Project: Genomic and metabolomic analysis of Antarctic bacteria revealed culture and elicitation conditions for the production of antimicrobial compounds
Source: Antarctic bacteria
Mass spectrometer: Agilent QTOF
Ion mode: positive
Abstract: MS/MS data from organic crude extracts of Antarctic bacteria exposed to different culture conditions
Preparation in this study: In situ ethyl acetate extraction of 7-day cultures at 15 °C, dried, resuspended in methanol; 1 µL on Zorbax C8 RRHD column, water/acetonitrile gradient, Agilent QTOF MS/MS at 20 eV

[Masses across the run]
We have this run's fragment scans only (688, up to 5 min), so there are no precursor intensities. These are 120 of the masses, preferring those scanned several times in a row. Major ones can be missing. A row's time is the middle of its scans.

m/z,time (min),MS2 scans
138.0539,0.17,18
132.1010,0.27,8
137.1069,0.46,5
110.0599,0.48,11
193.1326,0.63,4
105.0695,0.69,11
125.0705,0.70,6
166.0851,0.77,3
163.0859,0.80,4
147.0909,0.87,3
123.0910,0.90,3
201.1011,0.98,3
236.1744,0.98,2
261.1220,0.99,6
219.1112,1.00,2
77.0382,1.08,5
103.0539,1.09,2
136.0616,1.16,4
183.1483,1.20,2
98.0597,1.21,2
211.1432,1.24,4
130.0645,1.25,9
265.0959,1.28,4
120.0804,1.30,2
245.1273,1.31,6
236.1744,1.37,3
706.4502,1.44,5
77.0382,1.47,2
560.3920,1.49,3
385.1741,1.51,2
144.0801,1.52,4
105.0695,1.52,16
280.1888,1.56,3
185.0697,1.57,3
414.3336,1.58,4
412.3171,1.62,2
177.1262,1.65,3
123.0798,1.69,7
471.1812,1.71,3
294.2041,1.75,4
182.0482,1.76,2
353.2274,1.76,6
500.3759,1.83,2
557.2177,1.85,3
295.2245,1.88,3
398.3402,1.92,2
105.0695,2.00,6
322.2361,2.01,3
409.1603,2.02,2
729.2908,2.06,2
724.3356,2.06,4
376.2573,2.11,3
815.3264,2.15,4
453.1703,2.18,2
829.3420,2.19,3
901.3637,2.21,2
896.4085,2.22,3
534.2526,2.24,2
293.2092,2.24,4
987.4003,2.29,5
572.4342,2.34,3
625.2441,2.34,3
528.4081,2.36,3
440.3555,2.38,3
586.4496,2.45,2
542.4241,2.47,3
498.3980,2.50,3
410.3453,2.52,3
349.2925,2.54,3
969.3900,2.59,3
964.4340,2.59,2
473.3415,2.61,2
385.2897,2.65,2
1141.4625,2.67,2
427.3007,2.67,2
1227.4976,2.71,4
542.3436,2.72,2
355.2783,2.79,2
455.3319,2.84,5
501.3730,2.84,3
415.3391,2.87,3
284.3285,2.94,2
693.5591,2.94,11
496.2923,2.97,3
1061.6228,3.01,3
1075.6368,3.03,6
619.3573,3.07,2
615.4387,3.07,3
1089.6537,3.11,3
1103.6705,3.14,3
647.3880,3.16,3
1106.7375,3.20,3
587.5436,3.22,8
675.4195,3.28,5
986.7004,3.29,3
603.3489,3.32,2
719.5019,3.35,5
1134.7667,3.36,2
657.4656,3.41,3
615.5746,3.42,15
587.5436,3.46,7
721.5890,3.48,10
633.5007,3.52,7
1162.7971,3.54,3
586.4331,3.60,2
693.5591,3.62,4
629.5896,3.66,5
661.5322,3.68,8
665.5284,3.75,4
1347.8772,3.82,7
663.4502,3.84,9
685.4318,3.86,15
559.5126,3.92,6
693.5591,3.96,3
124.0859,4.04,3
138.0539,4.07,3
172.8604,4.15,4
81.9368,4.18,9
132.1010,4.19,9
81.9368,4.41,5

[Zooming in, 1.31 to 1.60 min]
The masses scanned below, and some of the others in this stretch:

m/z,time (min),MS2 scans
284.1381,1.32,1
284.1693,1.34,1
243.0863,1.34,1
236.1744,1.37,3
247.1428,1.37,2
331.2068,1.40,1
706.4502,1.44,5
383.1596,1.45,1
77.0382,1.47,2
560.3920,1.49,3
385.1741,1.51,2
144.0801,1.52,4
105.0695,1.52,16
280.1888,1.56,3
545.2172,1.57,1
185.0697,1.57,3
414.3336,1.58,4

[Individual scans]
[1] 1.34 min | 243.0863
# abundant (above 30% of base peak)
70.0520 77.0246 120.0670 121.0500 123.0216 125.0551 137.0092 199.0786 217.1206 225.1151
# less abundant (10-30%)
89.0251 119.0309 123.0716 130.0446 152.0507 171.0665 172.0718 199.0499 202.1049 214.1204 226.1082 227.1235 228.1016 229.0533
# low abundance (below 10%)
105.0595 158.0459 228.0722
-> [M+H]+ of C12H10N4O2; best candidate, uncertain: lumichrome, Cc1cc2nc3[nH]c(=O)[nH]c(=O)c3nc2cc1C. This scan alone may not settle the call. Estimated probability 0.57.
Structure candidates for C12H10N4O2 [M+H]+, most likely first:
lumichrome, Cc1cc2nc3[nH]c(=O)[nH]c(=O)c3nc2cc1C: 0.57
something else: 0.43

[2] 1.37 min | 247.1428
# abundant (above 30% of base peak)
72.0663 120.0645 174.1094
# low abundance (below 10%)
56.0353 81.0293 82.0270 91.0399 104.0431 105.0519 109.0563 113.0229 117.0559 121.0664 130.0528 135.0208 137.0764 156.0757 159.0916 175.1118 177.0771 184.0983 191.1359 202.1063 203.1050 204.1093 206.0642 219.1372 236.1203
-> Ion formula probably C14H19N2O2+. This scan alone may not settle the call. Much of the strong signal is not assigned to this ion.

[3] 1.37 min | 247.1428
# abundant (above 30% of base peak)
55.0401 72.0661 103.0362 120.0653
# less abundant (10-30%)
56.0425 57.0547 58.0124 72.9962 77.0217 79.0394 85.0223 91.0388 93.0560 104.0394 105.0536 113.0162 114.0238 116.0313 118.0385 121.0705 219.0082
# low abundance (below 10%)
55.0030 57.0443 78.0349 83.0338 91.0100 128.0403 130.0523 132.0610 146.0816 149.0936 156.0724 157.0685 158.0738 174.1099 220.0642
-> Ion formula probably C14H19N2O2+. This scan alone may not settle the call. Much of the strong signal is not assigned to this ion.

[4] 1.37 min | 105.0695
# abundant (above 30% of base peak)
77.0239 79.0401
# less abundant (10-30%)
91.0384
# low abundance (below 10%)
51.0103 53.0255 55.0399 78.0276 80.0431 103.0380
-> Ion formula probably C8H9+. This scan alone may not settle the call. Much of the strong signal is not assigned to this ion.

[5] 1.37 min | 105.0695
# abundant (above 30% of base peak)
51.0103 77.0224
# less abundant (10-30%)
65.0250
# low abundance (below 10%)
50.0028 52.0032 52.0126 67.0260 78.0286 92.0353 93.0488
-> Ion formula probably C8H9+. Much of the strong signal is not assigned to this ion.

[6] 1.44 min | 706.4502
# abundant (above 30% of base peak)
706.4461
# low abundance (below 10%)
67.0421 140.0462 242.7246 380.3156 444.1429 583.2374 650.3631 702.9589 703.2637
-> Tentatively beta-Chaconine, CC1CCC2C(C)C3C(CC4C5CC=C6CC(OC7OC(CO)C(O)C(O)C7OC7OC(C)C(O)C(O)C7O)CCC6(C)C5CCC43C)N2C1 or a related isomer (C39H63NO10, [M+H]+). This scan alone may not settle the call. Estimated probability 0.67.
Structure candidates for C39H63NO10 [M+H]+, most likely first:
beta-Chaconine, CC1CCC2C(C)C3C(CC4C5CC=C6CC(OC7OC(CO)C(O)C(O)C7OC7OC(C)C(O)C(O)C7O)CCC6(C)C5CCC43C)N2C1: 0.33
beta2-Chaconine, CC1CCC2C(C)C3C(CC4C5CC=C6CC(OC7OC(CO)C(OC8OC(C)C(O)C(O)C8O)C(O)C7O)CCC6(C)C5CCC43C)N2C1: 0.05
CC1CCC(C(C)C2(C)CCC3C2=CCC2C3CC=C3CC(OC4OC(CO)C(O)C(O)C4OC4OC(C)C(O)C(O)C4O)CCC32C)NC1: 0.03
something else: 0.59

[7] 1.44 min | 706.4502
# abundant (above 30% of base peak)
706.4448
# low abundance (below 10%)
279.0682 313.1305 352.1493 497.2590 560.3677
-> Tentatively beta-Chaconine, CC1CCC2C(C)C3C(CC4C5CC=C6CC(OC7OC(CO)C(O)C(O)C7OC7OC(C)C(O)C(O)C7O)CCC6(C)C5CCC43C)N2C1 or a related isomer (C39H63NO10, [M+H]+). This scan alone may not settle the call. Estimated probability 0.67.
Structure candidates for C39H63NO10 [M+H]+, most likely first:
beta-Chaconine, CC1CCC2C(C)C3C(CC4C5CC=C6CC(OC7OC(CO)C(O)C(O)C7OC7OC(C)C(O)C(O)C7O)CCC6(C)C5CCC43C)N2C1: 0.33
beta2-Chaconine, CC1CCC2C(C)C3C(CC4C5CC=C6CC(OC7OC(CO)C(OC8OC(C)C(O)C(O)C8O)C(O)C7O)CCC6(C)C5CCC43C)N2C1: 0.05
CC1CCC(C(C)C2(C)CCC3C2=CCC2C3CC=C3CC(OC4OC(CO)C(O)C(O)C4OC4OC(C)C(O)C(O)C4O)CCC32C)NC1: 0.03
something else: 0.59

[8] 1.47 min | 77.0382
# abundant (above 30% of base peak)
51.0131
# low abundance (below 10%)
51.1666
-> Ion formula probably C6H5+. This scan alone may not settle the call.

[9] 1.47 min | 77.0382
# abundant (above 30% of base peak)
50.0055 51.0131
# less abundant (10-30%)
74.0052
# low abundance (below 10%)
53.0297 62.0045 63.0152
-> Ion formula probably C6H5+. This scan alone may not settle the call. Much of the strong signal is not assigned to this ion.

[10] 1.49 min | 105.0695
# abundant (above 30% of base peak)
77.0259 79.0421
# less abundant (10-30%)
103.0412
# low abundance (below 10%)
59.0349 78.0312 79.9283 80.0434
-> Ion formula probably C8H9+. This scan alone may not settle the call.

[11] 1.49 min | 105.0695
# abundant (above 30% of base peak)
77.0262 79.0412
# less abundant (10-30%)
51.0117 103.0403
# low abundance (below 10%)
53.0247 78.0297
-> Ion formula probably C8H9+. This scan alone may not settle the call. Much of the strong signal is not assigned to this ion.

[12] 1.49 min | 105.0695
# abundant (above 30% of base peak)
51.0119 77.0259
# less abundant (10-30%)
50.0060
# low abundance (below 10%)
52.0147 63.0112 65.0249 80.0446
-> Ion formula probably C8H9+. Much of the strong signal is not assigned to this ion.

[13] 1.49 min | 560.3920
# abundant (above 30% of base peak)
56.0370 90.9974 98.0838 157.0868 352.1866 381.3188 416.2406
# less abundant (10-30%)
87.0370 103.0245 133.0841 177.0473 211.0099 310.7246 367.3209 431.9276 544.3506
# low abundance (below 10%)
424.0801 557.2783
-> Ion formula C33H54NO6+; adduct and structure open. This scan alone may not settle the call.

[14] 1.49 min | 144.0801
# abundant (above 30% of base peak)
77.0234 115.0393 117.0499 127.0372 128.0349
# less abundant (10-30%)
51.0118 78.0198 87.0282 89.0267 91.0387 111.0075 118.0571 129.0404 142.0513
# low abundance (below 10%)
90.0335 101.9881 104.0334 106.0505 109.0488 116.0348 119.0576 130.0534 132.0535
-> Ion formula probably C10H10N+. This scan alone may not settle the call.

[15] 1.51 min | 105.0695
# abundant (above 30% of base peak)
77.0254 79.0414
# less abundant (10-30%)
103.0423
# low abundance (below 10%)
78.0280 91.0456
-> Ion formula probably C8H9+. This scan alone may not settle the call.

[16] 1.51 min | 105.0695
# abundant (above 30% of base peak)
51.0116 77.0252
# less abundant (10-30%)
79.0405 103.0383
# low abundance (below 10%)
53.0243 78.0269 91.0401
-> Ion formula probably C8H9+. This scan alone may not settle the call. Much of the strong signal is not assigned to this ion.

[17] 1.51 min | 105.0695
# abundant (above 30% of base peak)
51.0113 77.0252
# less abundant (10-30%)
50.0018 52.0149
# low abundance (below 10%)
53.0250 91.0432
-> Ion formula probably C8H9+. Much of the strong signal is not assigned to this ion.

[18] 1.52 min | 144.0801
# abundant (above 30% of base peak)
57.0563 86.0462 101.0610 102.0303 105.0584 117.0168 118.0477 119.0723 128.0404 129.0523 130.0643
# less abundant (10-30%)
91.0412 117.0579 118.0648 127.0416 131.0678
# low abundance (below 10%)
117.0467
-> Ion formula C10H10N+; adduct and structure open. This scan alone may not settle the call. Much of the strong signal is not assigned to this ion.

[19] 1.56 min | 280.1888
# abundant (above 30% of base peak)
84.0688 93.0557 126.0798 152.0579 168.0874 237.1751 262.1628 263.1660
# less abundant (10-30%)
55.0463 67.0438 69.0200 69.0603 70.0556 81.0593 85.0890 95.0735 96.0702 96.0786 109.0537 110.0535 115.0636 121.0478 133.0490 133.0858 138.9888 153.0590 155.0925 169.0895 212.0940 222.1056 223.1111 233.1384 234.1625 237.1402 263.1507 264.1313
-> Ion formula C16H26NO3+; adduct and structure open. This scan alone may not settle the call. Much of the strong signal is not assigned to this ion.

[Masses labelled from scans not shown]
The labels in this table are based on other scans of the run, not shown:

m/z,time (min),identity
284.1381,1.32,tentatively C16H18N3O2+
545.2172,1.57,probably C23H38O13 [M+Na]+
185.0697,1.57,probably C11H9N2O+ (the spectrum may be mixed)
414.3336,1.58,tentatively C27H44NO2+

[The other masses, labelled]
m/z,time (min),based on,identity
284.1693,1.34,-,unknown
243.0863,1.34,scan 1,"tentatively lumichrome, C12H10N4O2 [M+H]+"
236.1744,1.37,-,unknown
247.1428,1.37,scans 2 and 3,tentatively C14H19N2O2+ (the spectrum may be mixed)
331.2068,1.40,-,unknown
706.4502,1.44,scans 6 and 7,"tentatively beta-Chaconine or an isomer, C39H63NO10 [M+H]+"
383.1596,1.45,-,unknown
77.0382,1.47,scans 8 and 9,tentatively C6H5+
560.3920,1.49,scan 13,probably C33H54NO6+
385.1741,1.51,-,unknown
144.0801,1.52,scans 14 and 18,tentatively C10H10N+
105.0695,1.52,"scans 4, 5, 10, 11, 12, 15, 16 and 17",tentatively C8H9+ (the spectrum may be mixed)
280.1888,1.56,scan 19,probably C16H26NO3+ (the spectrum may be mixed)